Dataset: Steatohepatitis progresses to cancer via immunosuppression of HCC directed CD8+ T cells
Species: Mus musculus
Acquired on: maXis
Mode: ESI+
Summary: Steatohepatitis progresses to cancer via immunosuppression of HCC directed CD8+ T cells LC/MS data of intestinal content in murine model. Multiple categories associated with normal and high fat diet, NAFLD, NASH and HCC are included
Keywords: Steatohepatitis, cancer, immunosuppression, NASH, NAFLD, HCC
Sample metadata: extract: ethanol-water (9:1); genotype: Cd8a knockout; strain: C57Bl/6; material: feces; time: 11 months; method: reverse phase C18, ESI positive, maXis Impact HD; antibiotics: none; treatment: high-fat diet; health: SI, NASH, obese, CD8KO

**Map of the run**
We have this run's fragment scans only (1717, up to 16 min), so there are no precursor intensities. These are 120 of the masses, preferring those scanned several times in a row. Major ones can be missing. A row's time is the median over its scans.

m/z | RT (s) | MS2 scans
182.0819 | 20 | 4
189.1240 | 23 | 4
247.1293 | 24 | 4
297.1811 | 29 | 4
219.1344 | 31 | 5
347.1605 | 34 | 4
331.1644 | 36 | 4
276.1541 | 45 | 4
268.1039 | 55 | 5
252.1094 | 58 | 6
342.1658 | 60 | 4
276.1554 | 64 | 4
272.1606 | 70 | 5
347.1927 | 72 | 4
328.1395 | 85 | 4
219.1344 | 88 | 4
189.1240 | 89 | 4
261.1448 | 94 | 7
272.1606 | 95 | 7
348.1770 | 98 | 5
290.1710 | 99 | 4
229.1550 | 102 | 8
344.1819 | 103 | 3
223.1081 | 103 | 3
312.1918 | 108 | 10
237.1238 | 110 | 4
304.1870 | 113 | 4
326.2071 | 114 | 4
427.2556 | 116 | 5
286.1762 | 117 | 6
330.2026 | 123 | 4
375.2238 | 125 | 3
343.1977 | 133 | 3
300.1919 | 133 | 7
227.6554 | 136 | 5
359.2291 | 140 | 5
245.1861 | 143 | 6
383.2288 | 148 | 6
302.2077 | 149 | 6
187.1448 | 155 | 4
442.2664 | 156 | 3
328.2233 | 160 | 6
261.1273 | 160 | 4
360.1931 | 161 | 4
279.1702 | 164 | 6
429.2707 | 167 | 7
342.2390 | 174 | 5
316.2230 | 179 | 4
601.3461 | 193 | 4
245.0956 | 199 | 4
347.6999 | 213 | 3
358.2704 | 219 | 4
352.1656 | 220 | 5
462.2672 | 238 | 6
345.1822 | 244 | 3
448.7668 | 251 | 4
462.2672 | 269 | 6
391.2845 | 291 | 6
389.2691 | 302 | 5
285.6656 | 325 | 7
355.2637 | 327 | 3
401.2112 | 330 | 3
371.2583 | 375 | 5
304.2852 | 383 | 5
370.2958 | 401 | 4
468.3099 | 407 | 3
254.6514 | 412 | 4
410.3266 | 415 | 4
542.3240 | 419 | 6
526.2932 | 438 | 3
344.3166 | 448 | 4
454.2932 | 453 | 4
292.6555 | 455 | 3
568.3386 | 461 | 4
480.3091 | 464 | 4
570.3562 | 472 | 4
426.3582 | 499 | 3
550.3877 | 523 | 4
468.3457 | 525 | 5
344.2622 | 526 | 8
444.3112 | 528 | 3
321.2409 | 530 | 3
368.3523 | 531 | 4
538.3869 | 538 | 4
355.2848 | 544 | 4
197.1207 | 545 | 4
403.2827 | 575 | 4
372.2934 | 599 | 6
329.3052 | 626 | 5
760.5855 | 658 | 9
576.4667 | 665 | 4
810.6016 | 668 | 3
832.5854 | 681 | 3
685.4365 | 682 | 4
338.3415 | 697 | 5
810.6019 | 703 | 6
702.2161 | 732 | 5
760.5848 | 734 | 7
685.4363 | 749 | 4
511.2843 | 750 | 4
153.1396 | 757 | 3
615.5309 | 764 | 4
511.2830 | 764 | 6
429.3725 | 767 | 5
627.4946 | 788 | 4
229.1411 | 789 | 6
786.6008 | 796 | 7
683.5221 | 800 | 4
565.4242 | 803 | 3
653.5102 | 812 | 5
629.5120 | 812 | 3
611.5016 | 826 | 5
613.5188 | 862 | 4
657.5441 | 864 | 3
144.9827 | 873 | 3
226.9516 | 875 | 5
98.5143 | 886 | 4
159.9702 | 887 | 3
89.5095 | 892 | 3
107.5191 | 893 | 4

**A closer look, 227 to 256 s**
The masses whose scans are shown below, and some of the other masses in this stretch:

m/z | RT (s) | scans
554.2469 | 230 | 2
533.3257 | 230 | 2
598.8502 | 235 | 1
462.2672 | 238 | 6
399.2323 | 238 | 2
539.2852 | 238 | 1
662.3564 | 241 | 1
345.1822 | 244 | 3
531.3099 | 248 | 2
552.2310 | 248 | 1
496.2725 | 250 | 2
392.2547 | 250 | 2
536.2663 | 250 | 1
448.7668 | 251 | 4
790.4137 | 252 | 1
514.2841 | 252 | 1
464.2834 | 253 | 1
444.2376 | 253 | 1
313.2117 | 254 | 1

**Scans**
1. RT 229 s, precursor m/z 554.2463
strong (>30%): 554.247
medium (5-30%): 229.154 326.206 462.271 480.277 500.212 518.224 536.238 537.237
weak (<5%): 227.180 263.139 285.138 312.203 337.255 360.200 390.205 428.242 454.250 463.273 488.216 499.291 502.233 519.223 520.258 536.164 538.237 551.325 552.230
Mass differences fit H2O to 536.238. No confident formula. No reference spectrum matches.

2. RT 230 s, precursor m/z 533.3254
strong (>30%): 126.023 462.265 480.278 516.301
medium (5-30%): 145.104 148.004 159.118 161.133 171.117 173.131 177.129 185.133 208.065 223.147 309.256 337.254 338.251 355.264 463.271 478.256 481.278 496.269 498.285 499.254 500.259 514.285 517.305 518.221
C26H49N2O7S+; most likely C26H45NO7S as [M+NH4]+. No structure assigned.

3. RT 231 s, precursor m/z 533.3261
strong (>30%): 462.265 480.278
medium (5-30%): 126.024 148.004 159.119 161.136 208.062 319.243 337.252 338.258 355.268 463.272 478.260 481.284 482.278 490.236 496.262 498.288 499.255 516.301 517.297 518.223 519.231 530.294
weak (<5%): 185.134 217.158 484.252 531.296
[M+NH4]+ of C26H45NO7S; a weak lead is taurohyocholic acid, CC(CCC(=O)NCCS(=O)(=O)O)C1CCC2C3C(O)C(O)C4CC(O)CCC4(C)C3CCC12C or something close to it. Likely class: Steroids and steroid derivatives.
Ranked candidates for C26H45NO7S [M+NH4]+:
  taurohyocholic acid, CC(CCC(=O)NCCS(=O)(=O)O)C1CCC2C3C(O)C(O)C4CC(O)CCC4(C)C3CCC12C, p=0.14
  none of these, p=0.86
Fragment ions:
  517.297 C25H45N2O7S+ (CH4 lost)
  516.301 C26H46NO7S+ (NH3 lost)
  480.278 C26H42NO5S+ (2 H2O + NH3 lost)
  355.268 C21H39O2S+ (C5H10N2O5 lost)
  337.252 C19H33N2O3+ (C7H16O4S lost)
  208.062 C10H10NO4+
  185.134 C14H17+
  161.136 C9H21S+

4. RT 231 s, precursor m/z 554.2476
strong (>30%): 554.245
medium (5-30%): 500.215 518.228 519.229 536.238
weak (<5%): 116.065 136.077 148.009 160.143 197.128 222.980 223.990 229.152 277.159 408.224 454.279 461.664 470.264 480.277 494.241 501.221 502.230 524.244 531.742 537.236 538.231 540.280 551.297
Mass differences fit H2O to 536.238, 2 H2O to 518.228. Fragments with one fitting formula: 136.077 C8H10NO+. No confident formula. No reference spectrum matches.

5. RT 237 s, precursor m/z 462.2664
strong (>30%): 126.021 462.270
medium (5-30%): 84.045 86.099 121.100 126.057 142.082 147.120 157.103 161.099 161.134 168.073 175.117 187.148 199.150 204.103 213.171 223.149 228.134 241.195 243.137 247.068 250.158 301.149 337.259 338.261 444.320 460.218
Tentative composition C26H40NO4S+. A better scan would help confirm this.

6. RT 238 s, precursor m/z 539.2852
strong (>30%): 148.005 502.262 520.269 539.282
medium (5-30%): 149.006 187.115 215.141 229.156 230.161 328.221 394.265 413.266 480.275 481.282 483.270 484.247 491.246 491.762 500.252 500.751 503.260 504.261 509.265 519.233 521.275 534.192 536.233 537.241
C26H45NNaO7S+; most likely C26H45NO7S as [M+Na]+. No structure assigned. Likely class: Steroids and steroid derivatives. What was isolated is the M+1 isotope of that ion.

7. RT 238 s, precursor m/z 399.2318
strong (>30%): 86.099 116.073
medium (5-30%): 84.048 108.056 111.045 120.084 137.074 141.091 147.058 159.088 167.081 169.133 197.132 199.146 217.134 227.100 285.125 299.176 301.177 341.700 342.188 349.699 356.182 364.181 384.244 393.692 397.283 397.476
Fragments with one fitting formula: 111.045 C6H7O2+, 108.056 C5H6N3+. No confident formula. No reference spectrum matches.

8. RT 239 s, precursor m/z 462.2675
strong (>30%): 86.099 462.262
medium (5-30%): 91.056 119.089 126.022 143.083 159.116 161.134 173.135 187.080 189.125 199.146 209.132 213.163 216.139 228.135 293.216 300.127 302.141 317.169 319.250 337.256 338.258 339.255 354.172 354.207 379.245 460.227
No confident formula. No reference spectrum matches.

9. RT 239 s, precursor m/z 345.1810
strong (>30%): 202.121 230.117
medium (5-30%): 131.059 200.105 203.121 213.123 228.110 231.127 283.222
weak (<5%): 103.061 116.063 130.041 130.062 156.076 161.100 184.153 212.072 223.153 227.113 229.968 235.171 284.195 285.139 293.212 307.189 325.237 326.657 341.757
Tentative composition C19H25N2O4+. A better scan would help confirm this.

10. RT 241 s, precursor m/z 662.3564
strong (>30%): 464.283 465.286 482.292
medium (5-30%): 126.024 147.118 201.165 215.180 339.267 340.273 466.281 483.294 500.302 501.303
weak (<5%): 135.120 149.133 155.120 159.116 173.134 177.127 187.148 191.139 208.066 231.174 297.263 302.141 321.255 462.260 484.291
C32H56NO11S+; most likely C32H55NO11S as [M+H]+. No structure assigned. Likely class: Steroids and steroid derivatives.
Ranked candidates for C32H55NO11S [M+H]+:
  CC(CCC(=O)NCCS(=O)(=O)O)C1CCC2C3C(O)CC4CC(OC5OC(CO)C(O)C(O)C5O)CCC4(C)C3CCC12C (in silico), p=0.18
  CC(CCC(=O)NCCS(=O)(=O)O)C1CCC2C3C(OC4OC(CO)C(O)C(O)C4O)CC4CC(O)CCC4(C)C3CCC12C (in silico), p=0.03
  CC(CCC(=O)NCCS(=O)(=O)O)C1CCC2C3CCC4CC(OC5OC(CO)C(O)C(O)C5O)CCC4(C)C3CC(O)C12C (in silico), p=0.03
  none of these, p=0.76
Fragment ions:
  500.302 C29H42NO6+
  482.292 C29H40NO5+
  215.180 C16H23+
  208.066 C7H14NO4S+
  201.165 C15H21+
  147.118 C11H15+

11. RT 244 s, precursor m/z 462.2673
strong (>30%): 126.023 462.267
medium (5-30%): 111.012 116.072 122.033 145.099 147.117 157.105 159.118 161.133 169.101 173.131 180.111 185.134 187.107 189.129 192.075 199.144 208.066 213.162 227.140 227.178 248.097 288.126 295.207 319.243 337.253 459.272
Fragments with one fitting formula: 169.101 C13H13+, 161.133 C12H17+, 159.118 C12H15+, 147.117 C11H15+, 116.072 C5H10NO2+. No confident formula. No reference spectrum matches.

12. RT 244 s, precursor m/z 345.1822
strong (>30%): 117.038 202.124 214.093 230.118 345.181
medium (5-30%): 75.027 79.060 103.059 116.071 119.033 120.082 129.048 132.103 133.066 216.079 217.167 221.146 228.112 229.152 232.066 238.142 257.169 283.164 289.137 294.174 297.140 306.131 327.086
Tentative composition C19H25N2O4+. A better scan would help confirm this.

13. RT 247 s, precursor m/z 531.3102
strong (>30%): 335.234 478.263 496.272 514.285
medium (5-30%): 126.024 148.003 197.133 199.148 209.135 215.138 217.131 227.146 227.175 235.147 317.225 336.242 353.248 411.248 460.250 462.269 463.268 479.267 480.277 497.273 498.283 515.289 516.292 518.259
C26H47N2O7S+; most likely C26H43NO7S as [M+NH4]+. No structure assigned. Likely class: Steroids and steroid derivatives.
Ranked candidates for C26H43NO7S [M+NH4]+:
  7-oxo-taurodeoxycholate, CC(CCC(=O)NCCS(=O)(=O)O)C1CCC2C3C(=O)CC4CC(O)CCC4(C)C3CC(O)C12C, p=0.19
  none of these, p=0.81
Fragment ions:
  514.285 C26H44NO7S+ (NH3 lost)
  478.263 C26H40NO5S+ (2 H2O + NH3 lost)
  460.250 C23H40O7S+•
  411.248 C25H35N2OS+
  336.242 C19H32N2O3+•
  335.234 C19H31N2O3+ (C7H16O4S lost)
  197.133 C15H17+

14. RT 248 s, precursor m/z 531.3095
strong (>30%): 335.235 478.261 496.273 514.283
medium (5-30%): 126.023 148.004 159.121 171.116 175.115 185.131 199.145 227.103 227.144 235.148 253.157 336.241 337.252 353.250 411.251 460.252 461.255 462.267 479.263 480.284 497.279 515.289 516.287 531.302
Tentative composition C26H47N2O7S+. Likely class: Steroids and steroid derivatives.
Fragment ions:
  514.283 C26H44NO7S+ (NH3 lost)
  496.273 C26H42NO6S+ (H2O + NH3 lost)
  460.252 C26H38NO4S+
  411.251 C21H35N2O6+ (C5H12OS lost)
  353.250 C24H33O2+
  337.252 C16H37N2O3S+ (C10H10O4 lost)
  336.241 C19H32N2O3+•
  335.235 C19H31N2O3+ (C7H16O4S lost)
  227.144 C16H19O+
  227.103 C10H15N2O4+
  199.145 C10H19N2O2+
  175.115 C9H19OS+
  159.121 C9H19S+
  126.023 C2H8NO3S+

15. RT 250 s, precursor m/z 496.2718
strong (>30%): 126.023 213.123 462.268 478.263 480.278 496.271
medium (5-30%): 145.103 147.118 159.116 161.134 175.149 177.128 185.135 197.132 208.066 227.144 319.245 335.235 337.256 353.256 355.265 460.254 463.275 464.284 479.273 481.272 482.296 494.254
Appears at about the same time as scan 13, and together they fit one molecule, C26H43NO7S, as [M+NH4]+ there and [M+H-H2O]+ here. Going by this scan only: Mass differences fit H2O to 478.263, 2 H2O to 460.254. Fragments with one fitting formula: 161.134 C12H17+, 147.118 C11H15+. No confident formula. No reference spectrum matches.

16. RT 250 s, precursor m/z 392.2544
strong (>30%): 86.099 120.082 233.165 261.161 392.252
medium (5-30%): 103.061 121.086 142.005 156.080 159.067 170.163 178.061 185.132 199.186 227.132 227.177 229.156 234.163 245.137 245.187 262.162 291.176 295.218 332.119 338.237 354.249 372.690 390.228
C21H34N3O4+; most likely C21H33N3O4 as [M+H]+. No structure assigned.
Ranked candidates for C21H33N3O4 [M+H]+:
  Phe-Ile-Leu, CCC(C)C(NC(=O)C(N)Cc1ccccc1)C(=O)NC(CC(C)C)C(=O)O, p=0.16
  Phe-Leu-Leu, CC(C)CC(NC(=O)C(CC(C)C)NC(=O)C(N)Cc1ccccc1)C(=O)O, p=0.15
  Leu-Phe-Leu, CC(C)CC(N)C(=O)NC(Cc1ccccc1)C(=O)NC(CC(C)C)C(=O)O, p=0.08
  Phe-Leu-Ile, CCC(C)C(NC(=O)C(CC(C)C)NC(=O)C(N)Cc1ccccc1)C(=O)O, p=0.06
  Phe-Ile-Ile, CCC(C)C(NC(=O)C(NC(=O)C(N)Cc1ccccc1)C(C)CC)C(=O)O, p=0.03
  none of these, p=0.52
Fragment ions:
  392.252 precursor
  295.218 C20H27N2+
  261.161 C15H21N2O2+ (C6H13NO2 lost)
  245.187 C12H25N2O3+ (C9H9NO lost)
  234.163 C15H22O2+•
  229.156 C11H21N2O3+ (C10H13NO lost)
  227.177 C12H23N2O2+ (C9H11NO2 lost)
  227.132 C15H17NO+•
  120.082 C8H10N+

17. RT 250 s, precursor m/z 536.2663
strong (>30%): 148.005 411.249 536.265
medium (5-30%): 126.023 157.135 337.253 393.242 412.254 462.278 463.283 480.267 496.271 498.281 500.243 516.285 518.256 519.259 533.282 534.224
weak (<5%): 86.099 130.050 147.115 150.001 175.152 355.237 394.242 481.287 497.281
Elutes with scan 13, and the two masses fit one molecule, C26H43NO7S, as [M+NH4]+ there and [M+Na]+ here. The ion is then C26H43NNaO7S+.
Fragment ions:
  536.265 precursor
  518.256 C26H41NNaO6S+ (H2O lost)
  462.278 C25H43NaO4S+•
  394.242 C22H36NO3S+ (C4H7NaO4 lost)
  175.152 C10H23S+
  148.005 C2H7NNaO3S+
  130.050 C5H8NO3+
  126.023 C2H8NO3S+

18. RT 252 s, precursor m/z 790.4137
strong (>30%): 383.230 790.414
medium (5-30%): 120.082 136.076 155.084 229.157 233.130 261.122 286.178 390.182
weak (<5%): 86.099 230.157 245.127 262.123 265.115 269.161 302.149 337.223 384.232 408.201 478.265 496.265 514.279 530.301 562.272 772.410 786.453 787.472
[M+H]+ of C41H55N7O9; a weak lead is CCC(C)C(NC(=O)C1CCCN1C(=O)CNC(=O)C1CCCN1C(=O)C(Cc1ccccc1)NC(=O)C1CCCN1C(=O)C(N)Cc1ccc(O)cc1)C(=O)O or something close to it.
Fragment ions:
  790.414 precursor
  478.265 C18H36N7O8+
  265.115 C8H17N4O6+
  233.130 C13H17N2O2+
  136.076 C8H10NO+

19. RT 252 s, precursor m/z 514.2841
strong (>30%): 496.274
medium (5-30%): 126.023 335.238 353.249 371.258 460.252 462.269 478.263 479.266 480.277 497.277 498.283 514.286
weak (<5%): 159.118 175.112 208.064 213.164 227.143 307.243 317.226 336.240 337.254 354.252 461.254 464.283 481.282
Appears at about the same time as scan 13, and the two masses fit one molecule, C26H43NO7S, as [M+NH4]+ there and [M+H]+ here. That would make the ion C26H44NO7S+.
Ranked candidates for C26H43NO7S [M+H]+:
  CC(CCC(=O)NCCS(=O)(=O)O)C1CCC2C3C(=O)C(O)C4CC(O)CCC4(C)C3CCC12C (in silico), p=0.11
  7-oxo-taurodeoxycholate, CC(CCC(=O)NCCS(=O)(=O)O)C1CCC2C3C(=O)CC4CC(O)CCC4(C)C3CC(O)C12C, p=0.09
  none of these, p=0.80
Fragment ions:
  514.286 precursor
  496.274 C26H42NO6S+ (H2O lost)
  478.263 C26H40NO5S+ (2 H2O lost)
  460.252 C26H38NO4S+ (3 H2O lost)
  371.258 C24H35O3+
  353.249 C24H33O2+
  335.238 C24H31O+
  126.023 C2H8NO3S+

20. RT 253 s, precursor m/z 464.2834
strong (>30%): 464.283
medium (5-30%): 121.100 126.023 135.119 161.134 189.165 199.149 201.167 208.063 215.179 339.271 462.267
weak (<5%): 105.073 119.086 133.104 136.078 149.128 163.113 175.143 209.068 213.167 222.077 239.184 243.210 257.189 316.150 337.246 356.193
Ion formula C26H42NO4S+; adduct and structure open. Likely class: Steroids and steroid derivatives.
Fragment ions:
  464.283 precursor
  339.271 C24H35O+ (C2H7NO3S lost)
  337.246 C20H35NOS+•
  316.150 C19H24O2S+•
  239.184 C15H27S+
  222.077 C11H12NO4+
  215.179 C16H23+
  199.149 C15H19+
  189.165 C14H21+
  163.113 C11H15O+
  161.134 C12H17+
  133.104 C7H17S+
  126.023 C2H8NO3S+
  119.086 C9H11+
  105.073 C5H13S+

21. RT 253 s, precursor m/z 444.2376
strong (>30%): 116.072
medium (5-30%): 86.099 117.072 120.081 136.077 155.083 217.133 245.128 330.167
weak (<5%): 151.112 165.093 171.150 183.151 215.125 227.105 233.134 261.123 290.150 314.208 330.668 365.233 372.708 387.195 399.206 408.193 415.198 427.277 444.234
Tentative composition C25H34NO6+. A better scan would help confirm this. Much of the strong signal is not assigned to this ion.

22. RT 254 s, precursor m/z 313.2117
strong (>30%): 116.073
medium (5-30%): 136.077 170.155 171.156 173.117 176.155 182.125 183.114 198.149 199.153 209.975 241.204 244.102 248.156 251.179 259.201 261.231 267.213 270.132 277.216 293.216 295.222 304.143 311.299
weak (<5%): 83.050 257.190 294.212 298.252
Tentative composition C16H29N2O4+. A better scan would help confirm this. Much of the strong signal is not assigned to this ion.

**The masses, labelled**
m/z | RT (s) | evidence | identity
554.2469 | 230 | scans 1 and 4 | not assigned
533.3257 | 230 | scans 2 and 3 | tentatively taurohyocholic acid or an isomer, C26H45NO7S [M+NH4]+
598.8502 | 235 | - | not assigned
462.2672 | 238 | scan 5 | tentatively C26H40NO4S+
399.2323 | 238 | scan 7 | not assigned
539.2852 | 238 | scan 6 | perhaps an isotope peak of C26H45NNaO7S+
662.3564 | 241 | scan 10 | probably C32H55NO11S [M+H]+
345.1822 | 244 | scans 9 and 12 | tentatively C19H25N2O4+
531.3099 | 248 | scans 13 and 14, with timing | probably [M+NH4]+ of the molecule that gives 514.2841 (C26H43NO7S)
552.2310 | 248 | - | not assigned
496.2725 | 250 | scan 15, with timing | probably [M+H-H2O]+ of the molecule that gives 514.2841 (C26H43NO7S)
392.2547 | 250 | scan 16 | probably C21H33N3O4 [M+H]+
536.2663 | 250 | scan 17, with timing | probably [M+Na]+ of the molecule that gives 514.2841 (C26H43NO7S)
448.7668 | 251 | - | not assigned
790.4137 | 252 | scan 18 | tentatively CCC(C)C(NC(=O)C1CCCN1C(=O)CNC(=O)C1CCCN1C(=O)C(Cc1ccccc1)NC(=O)C1CCCN1C(=O)C(N)Cc1ccc(O)cc1)C(=O)O or an isomer, C41H55N7O9 [M+H]+
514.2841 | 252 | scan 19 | probably C26H43NO7S [M+H]+
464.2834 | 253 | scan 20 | C26H42NO4S+
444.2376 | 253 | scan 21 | tentatively C25H34NO6+ (the spectrum may be mixed)
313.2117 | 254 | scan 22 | tentatively C16H29N2O4+ (the spectrum may be mixed)

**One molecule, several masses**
- At 252 s, 4 masses probably come from one molecule, C26H43NO7S: 514.2841 [M+H]+, 536.2663 [M+Na]+, 531.3099 [M+NH4]+ and 496.2725 [M+H-H2O]+.